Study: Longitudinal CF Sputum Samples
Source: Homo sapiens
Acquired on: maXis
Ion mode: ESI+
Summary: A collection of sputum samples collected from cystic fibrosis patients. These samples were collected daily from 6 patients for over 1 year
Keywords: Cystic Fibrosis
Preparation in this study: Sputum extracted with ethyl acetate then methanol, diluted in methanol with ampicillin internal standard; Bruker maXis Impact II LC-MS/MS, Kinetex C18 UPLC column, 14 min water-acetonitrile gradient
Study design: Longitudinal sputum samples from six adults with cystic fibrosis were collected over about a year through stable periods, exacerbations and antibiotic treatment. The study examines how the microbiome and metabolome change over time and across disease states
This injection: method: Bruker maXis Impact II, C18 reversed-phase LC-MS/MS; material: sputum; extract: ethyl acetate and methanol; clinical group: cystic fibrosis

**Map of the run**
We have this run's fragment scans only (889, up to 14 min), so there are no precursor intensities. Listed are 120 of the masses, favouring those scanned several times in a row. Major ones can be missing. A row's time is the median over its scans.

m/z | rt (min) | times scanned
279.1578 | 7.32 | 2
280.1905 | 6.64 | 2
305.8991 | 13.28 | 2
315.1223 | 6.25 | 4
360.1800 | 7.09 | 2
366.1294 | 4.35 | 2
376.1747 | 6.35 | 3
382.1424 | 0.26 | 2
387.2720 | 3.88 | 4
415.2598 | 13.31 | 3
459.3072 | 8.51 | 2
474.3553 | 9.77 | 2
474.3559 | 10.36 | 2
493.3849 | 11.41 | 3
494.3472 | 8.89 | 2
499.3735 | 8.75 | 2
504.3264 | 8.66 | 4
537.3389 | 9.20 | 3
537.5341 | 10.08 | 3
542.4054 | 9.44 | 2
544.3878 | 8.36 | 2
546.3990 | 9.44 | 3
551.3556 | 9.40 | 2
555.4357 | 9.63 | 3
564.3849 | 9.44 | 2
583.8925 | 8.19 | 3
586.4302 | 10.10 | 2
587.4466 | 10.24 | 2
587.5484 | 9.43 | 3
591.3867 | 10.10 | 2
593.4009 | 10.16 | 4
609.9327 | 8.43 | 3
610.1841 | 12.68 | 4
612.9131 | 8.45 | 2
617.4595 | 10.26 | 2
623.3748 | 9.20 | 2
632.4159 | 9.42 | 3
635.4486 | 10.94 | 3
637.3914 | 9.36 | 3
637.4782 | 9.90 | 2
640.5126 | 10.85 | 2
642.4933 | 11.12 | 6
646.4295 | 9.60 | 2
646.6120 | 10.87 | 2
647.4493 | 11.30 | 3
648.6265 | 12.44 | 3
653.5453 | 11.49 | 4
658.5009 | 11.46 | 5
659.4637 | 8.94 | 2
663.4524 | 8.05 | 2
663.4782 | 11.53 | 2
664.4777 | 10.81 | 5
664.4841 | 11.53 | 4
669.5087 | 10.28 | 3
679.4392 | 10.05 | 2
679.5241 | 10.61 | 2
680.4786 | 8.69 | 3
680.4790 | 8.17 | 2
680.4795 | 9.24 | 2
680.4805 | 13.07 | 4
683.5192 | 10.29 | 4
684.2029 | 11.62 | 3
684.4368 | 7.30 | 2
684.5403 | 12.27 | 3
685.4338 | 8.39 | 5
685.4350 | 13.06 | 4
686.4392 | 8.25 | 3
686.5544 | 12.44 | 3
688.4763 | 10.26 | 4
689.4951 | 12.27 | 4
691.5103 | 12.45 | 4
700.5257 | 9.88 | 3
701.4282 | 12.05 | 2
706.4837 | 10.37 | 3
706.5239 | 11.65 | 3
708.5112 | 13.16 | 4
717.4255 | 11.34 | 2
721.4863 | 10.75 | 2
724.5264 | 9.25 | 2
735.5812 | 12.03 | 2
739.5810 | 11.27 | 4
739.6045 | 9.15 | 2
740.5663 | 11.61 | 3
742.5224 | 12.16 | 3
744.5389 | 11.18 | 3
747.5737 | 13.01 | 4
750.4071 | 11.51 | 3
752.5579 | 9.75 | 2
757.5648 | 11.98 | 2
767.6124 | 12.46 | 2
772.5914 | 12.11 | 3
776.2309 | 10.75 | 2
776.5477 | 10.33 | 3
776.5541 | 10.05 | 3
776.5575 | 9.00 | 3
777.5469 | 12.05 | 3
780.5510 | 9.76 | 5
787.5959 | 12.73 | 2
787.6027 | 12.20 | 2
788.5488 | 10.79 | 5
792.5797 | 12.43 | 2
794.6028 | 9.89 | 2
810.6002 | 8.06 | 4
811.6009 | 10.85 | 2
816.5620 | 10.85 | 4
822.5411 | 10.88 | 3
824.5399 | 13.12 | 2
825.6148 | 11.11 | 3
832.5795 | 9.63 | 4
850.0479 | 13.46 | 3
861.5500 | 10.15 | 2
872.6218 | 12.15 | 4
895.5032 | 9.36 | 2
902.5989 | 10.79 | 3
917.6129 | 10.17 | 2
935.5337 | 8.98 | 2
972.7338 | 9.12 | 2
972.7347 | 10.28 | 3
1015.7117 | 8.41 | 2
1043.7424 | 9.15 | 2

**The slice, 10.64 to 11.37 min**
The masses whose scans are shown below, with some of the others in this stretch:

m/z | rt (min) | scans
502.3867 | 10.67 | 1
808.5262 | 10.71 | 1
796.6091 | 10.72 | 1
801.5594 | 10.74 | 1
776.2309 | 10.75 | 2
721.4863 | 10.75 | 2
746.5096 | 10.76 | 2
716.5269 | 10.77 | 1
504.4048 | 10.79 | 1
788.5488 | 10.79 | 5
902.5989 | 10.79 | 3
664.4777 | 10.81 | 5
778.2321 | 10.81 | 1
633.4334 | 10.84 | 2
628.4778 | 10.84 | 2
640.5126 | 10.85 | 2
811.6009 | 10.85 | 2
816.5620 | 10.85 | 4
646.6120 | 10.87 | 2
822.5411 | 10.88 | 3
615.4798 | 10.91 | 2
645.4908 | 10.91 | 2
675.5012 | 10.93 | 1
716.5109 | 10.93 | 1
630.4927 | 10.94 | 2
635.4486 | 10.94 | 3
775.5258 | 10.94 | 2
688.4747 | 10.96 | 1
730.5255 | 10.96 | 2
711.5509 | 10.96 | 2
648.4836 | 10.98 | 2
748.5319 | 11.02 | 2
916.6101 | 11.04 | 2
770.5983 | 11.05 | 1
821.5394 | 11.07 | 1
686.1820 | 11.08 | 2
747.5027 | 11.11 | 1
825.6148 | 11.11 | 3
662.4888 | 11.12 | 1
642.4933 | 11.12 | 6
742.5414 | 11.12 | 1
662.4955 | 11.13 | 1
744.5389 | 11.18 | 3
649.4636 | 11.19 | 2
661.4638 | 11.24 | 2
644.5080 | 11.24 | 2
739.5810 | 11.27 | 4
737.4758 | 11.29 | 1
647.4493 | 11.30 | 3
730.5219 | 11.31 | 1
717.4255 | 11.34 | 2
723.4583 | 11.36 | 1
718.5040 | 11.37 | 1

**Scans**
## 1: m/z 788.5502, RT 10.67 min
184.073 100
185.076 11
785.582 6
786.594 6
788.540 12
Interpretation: Best ion formula, uncertain: C42H79NO10P+. A better scan would help confirm this. Estimated probability 0.61.
Assigned peaks:
- m/z 184.073 C5H15NO4P+
- m/z 788.540 C42H79NO10P+ (precursor)

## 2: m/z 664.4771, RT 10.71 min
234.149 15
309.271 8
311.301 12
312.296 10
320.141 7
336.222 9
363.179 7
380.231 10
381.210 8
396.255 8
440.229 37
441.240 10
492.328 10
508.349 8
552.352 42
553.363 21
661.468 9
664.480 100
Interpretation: Not annotated.

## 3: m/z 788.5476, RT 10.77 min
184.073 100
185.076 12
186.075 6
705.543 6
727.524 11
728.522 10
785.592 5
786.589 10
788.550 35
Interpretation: Tentatively the lipid PC 34:3;O2 (C42H78NO10P, [M+H]+). Estimated probability 0.61.
Assigned peaks:
- m/z 184.073 C5H15NO4P+
- m/z 727.524 C41H76O8P+ (loss of CH3NO2)
- m/z 728.522 C40H75NO8P+ (loss of C2H4O2)
- m/z 788.550 C42H79NO10P+ (precursor)

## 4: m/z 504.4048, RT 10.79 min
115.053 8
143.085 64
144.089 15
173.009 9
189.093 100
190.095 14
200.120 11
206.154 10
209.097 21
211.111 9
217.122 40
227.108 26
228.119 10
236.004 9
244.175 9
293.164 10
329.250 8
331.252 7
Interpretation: Best ion formula, uncertain: C31H54NO4+. A better scan would help confirm this. Estimated probability 0.76.
Assigned peaks:
- m/z 115.053 C9H7+
- m/z 143.085 C11H11+
- m/z 206.154 C13H20NO+
- m/z 209.097 C15H13O+
- m/z 211.111 C15H15O+
- m/z 217.122 C14H17O2+
- m/z 227.108 C15H15O2+

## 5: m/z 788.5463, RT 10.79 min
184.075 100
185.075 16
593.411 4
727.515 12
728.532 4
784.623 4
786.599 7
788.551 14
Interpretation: Best ion formula, uncertain: C42H79NO10P+. Estimated probability 0.84. Class: Glycerophospholipids.
Assigned peaks:
- m/z 184.075 C12H10NO+

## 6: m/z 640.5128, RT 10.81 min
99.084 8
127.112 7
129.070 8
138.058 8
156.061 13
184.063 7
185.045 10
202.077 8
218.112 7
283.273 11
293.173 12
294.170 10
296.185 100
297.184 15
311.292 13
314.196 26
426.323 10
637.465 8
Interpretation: Best ion formula, uncertain: C37H70NO7+. Estimated probability 0.63.
Assigned peaks:
- m/z 127.112 C8H15O+
- m/z 129.070 C10H9+
- m/z 185.045 C8H9O5+
- m/z 293.173 C17H25O4+
- m/z 294.170 C16H24NO4+
- m/z 296.185 C16H26NO4+
- m/z 297.184 C20H25O2+
- m/z 311.292 C20H39O2+
- m/z 314.196 C16H28NO5+
- m/z 426.323 C24H44NO5+

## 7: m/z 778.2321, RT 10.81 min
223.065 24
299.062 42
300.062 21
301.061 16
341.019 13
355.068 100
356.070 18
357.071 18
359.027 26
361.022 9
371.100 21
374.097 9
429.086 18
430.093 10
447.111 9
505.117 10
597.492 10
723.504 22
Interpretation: Reads as siloxane background ion. Estimated probability 0.95.

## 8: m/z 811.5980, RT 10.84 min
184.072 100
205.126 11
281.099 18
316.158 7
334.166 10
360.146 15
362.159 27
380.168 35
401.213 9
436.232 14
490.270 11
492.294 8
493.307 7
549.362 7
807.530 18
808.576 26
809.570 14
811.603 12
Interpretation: Best ion formula, uncertain: C46H85NO8P+. What was isolated is the M+1 isotope of that ion.

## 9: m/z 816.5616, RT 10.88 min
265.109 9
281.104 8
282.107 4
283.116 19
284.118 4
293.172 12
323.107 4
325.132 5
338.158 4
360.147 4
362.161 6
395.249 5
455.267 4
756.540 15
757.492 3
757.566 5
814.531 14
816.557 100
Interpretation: Precursor loses C3H9N to 757.492, C2H4O2 to 756.540.

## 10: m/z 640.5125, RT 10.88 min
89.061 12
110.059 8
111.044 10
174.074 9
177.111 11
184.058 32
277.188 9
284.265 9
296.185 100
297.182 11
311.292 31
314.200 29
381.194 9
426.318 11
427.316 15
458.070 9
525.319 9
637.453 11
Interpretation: Best ion formula, uncertain: C37H70NO7+. Estimated probability 0.58.
Assigned peaks:
- m/z 111.044 C6H7O2+
- m/z 184.058 C8H10NO4+
- m/z 296.185 C16H26NO4+
- m/z 297.182 C20H25O2+
- m/z 311.292 C20H39O2+
- m/z 426.318 C24H44NO5+

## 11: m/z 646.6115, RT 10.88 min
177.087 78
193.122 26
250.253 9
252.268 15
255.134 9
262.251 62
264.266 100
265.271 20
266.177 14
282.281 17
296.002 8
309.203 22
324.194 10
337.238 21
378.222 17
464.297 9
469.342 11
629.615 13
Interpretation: Cer 42:3;O2, C42H79NO3, [M+H]+; ceramide by its class-specific fragments. Sum composition; the individual chains are not resolved.
Assigned peaks:
- m/z 193.122 C12H17O2+
- m/z 250.253 C17H32N+
- m/z 252.268 C17H34N+
- m/z 262.251 C18H32N+
- m/z 264.266 C18H34N+

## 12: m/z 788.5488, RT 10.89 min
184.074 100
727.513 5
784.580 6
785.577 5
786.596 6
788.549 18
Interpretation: Tentatively the lipid PC 34:3;O2 (C42H78NO10P, [M+H]+). Estimated probability 0.62.

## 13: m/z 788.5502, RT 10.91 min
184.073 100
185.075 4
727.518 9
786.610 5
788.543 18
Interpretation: Tentatively the lipid PC 34:3;O2 (C42H78NO10P, [M+H]+). A better scan would help confirm this. Estimated probability 0.60.
Assigned peaks:
- m/z 184.073 C5H15NO4P+
- m/z 788.543 C42H79NO10P+ (precursor)

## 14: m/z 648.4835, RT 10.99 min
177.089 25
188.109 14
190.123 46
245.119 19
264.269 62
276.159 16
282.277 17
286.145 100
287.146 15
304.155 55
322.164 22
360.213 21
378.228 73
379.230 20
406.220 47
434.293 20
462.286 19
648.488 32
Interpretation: Candidate ion formulas, none certain: C38H66NO7+, score 0.61. If right, neutral C38H65NO7, [M+H]+. Under C38H66NO7+: assigned product ions: 462.286 C26H40NO6+, 434.293 C25H40NO5+, 406.220 C22H32NO6+, 378.228 C21H32NO5+, 322.164 C17H24NO5+, 304.155 C17H22NO4+, 286.145 C17H20NO3+, 282.277 C18H36NO+, 276.159 C16H22NO3+, 264.269 C18H34N+, 190.123 C12H16NO+, 177.089 C11H13O2+.

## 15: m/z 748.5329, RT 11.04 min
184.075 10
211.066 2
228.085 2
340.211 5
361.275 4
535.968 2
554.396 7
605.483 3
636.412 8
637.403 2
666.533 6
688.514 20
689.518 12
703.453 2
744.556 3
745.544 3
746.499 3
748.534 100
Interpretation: Precursor loses C2H4O2 to 688.514. Candidate ion formulas, none certain: C43H74NO9+, score 0.13.

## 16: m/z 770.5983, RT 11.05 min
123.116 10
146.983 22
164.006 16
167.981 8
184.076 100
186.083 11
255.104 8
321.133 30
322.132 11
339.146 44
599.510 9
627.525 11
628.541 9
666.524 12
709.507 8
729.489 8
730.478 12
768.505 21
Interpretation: Best ion formula, uncertain: C44H85NO7P+. A better scan would help confirm this. Estimated probability 0.60.
Assigned peaks:
- m/z 123.116 C9H15+
- m/z 146.983 C4H4O4P+
- m/z 184.076 C12H10NO+
- m/z 628.541 C37H75NO4P+ (loss of C7H10O3)

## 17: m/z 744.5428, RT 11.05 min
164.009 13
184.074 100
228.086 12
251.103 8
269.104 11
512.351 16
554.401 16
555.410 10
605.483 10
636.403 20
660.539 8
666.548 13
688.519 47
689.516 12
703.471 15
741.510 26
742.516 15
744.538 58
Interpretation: Candidate ion formulas, none certain: C44H74NO8+, score 0.09.

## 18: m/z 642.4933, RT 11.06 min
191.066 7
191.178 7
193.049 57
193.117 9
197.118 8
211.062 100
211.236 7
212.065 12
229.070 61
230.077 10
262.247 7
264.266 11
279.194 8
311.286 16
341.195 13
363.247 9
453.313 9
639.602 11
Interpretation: Best ion formula, uncertain: C36H68NO8+. The call may need more than this one scan. Estimated probability 0.53.
Assigned peaks:
- m/z 191.178 C14H23+
- m/z 193.049 C10H9O4+
- m/z 197.118 C11H17O3+
- m/z 229.070 C10H13O6+
- m/z 264.266 C18H34N+
- m/z 279.194 C17H27O3+
- m/z 341.195 C18H29O6+

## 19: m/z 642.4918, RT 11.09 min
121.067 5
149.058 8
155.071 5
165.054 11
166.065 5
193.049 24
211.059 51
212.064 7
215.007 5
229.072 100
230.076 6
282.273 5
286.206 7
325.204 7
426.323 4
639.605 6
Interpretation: Best ion formula, uncertain: C36H68NO8+. Estimated probability 0.67.
Assigned peaks:
- m/z 155.071 C8H11O3+
- m/z 165.054 C9H9O3+
- m/z 166.065 C12H8N+
- m/z 193.049 C10H9O4+
- m/z 211.059 C10H11O5+
- m/z 229.072 C10H13O6+
- m/z 426.323 C24H44NO5+
Ranked candidates for C36H64O8 [M+NH4]+:
- CC(C)CCCCCCCCCCOC(=O)C1CC(C(=O)O)C(C(=O)O)CC1C(=O)OCCCCCCCCCCC(C)C (11%)
- none of these (89%)

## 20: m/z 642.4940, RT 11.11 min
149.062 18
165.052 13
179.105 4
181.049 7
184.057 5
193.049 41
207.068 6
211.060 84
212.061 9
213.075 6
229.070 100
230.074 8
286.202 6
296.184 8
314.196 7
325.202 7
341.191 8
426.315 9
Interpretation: Best ion formula, uncertain: C36H68NO8+. Estimated probability 0.67.
Assigned peaks:
- m/z 179.105 C11H15O2+
- m/z 181.049 C9H9O4+
- m/z 193.049 C10H9O4+
- m/z 211.060 C10H11O5+
- m/z 213.075 C10H13O5+
- m/z 229.070 C10H13O6+
- m/z 286.202 C15H28NO4+
- m/z 296.184 C16H26NO4+
- m/z 314.196 C16H28NO5+
Ranked candidates for C36H64O8 [M+NH4]+:
- CC(C)CCCCCCCCCCOC(=O)C1CC(C(=O)O)C(C(=O)O)CC1C(=O)OCCCCCCCCCCC(C)C (11%)
- none of these (89%)

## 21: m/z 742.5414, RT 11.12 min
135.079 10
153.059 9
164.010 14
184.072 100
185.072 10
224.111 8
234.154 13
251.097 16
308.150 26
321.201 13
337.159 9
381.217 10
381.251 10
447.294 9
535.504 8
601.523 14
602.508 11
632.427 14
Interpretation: Best ion formula, uncertain: C41H77NO8P+. A better scan would help confirm this. Estimated probability 0.66.
Assigned peaks:
- m/z 135.079 C9H11O+
- m/z 164.010 C4H7NO4P+
- m/z 184.072 C5H15NO4P+
- m/z 308.150 C16H22NO5+
- m/z 381.251 C22H38O3P+
- m/z 632.427 C33H63NO8P+ (loss of C8H14)

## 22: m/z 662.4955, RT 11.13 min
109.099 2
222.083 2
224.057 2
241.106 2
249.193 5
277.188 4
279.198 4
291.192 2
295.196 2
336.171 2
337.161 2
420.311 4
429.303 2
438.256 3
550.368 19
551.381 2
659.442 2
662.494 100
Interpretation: C37H69NNaO7+; most likely C37H69NO7 as [M+Na]+. No structure assigned. This ion alone may not settle the call. Estimated probability 0.77.
Assigned peaks:
- m/z 550.368 C29H53NNaO7+ (loss of C8H16)
- m/z 662.494 C37H69NNaO7+ (precursor)

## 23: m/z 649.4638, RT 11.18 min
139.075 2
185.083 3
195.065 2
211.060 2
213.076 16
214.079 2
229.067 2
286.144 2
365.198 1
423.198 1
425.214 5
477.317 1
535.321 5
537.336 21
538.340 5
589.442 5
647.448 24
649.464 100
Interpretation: Best ion formula, uncertain: C36H66NaO8+. This ion alone may not settle the call. Estimated probability 0.56.
Assigned peaks:
- m/z 139.075 C8H11O2+
- m/z 195.065 C10H11O4+
- m/z 211.060 C10H11O5+
- m/z 213.076 C10H13O5+
- m/z 229.067 C8H14NaO6+
- m/z 423.198 C20H32NaO8+
- m/z 425.214 C20H34NaO8+
- m/z 477.317 C26H46NaO6+ (loss of C10H20O2)
- m/z 535.321 C28H48NaO8+ (loss of C8H18)
- m/z 537.336 C28H50NaO8+ (loss of C8H16)
- m/z 589.442 C34H62NaO6+ (loss of C2H4O2)
- m/z 649.464 C36H66NaO8+ (precursor)

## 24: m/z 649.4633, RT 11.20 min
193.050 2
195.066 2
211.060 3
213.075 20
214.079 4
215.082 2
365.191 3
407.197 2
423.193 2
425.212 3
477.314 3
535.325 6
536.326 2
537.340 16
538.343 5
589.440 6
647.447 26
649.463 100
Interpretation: Precursor loses C2H4O2 to 589.440. Candidate ion formulas, none certain: C36H66NaO8+, score 0.17.

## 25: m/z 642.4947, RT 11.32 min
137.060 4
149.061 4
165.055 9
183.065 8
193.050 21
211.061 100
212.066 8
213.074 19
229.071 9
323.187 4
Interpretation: C36H68NO8+; most likely C36H64O8 as [M+NH4]+. No structure assigned. Estimated probability 0.82. Class: Carboxylic acids and derivatives. A better scan would help confirm this.
Assigned peaks:
- m/z 137.060 C8H9O2+
- m/z 149.061 C9H9O2+
- m/z 165.055 C9H9O3+
- m/z 183.065 C9H11O4+
- m/z 193.050 C10H9O4+
- m/z 211.061 C10H11O5+
- m/z 213.074 C10H13O5+
- m/z 229.071 C10H13O6+

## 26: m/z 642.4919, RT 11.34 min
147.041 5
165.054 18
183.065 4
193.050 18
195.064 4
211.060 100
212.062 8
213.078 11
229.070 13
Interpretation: [M+NH4]+ of C36H64O8; a weak lead is 4,6-bis(tridecoxycarbonyl)cyclohexane-1,3-dicarboxylic acid, CCCCCCCCCCCCCOC(=O)C1CC(C(=O)OCCCCCCCCCCCCC)C(C(=O)O)CC1C(=O)O or something close to it. Estimated probability 0.50. Class: Carboxylic acids and derivatives.
Assigned peaks:
- m/z 165.054 C9H9O3+
- m/z 183.065 C9H11O4+
- m/z 193.050 C10H9O4+
- m/z 195.064 C10H11O4+
- m/z 211.060 C10H11O5+
- m/z 229.070 C10H13O6+

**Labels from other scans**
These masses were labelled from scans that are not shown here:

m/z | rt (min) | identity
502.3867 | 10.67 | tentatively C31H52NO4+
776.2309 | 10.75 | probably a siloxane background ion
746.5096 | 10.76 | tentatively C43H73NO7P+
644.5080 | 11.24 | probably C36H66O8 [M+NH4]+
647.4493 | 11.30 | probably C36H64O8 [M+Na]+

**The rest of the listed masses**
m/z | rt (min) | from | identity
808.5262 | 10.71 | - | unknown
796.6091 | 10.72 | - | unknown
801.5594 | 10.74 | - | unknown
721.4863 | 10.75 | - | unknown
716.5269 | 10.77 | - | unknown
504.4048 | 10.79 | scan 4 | tentatively C31H54NO4+
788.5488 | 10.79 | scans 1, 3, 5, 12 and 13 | tentatively PC 34:3;O2, C42H78NO10P [M+H]+
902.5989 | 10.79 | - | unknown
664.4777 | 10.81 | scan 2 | unknown
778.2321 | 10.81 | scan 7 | probably a siloxane background ion
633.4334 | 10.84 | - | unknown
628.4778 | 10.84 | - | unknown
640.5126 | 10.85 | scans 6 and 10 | tentatively C37H70NO7+
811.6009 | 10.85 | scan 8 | perhaps an isotope peak of C46H85NO8P+
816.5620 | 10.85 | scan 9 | unknown
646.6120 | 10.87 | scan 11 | Cer 42:3;O2, C42H79NO3 [M+H]+
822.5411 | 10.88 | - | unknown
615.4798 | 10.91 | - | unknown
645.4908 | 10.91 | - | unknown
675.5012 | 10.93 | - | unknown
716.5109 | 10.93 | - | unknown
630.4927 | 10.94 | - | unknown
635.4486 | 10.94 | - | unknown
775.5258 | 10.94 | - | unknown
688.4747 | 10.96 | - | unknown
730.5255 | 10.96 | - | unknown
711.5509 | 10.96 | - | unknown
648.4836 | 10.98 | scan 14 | unknown
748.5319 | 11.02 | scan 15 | unknown
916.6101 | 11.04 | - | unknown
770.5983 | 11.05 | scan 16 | tentatively C44H85NO7P+
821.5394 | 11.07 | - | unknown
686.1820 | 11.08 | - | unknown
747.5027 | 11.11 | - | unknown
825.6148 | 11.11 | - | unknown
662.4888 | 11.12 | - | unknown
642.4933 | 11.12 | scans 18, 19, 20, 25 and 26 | tentatively 4,6-bis(tridecoxycarbonyl)cyclohexane-1,3-dicarboxylic acid or an isomer, C36H64O8 [M+NH4]+, usually a lab contaminant
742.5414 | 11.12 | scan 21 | tentatively C41H77NO8P+
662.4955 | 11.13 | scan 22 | probably C37H69NO7 [M+Na]+
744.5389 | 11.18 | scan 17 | unknown
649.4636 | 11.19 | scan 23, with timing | probably [M+Na]+ of the molecule that gives 644.5080 (C36H66O8)
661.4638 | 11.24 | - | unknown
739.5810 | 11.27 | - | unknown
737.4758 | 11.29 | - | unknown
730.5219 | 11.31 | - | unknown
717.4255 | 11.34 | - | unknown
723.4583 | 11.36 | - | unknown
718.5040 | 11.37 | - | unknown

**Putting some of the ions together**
- At 11.24 min, 2 masses probably come from one molecule, C36H66O8: 644.5080 [M+NH4]+ and 649.4636 [M+Na]+.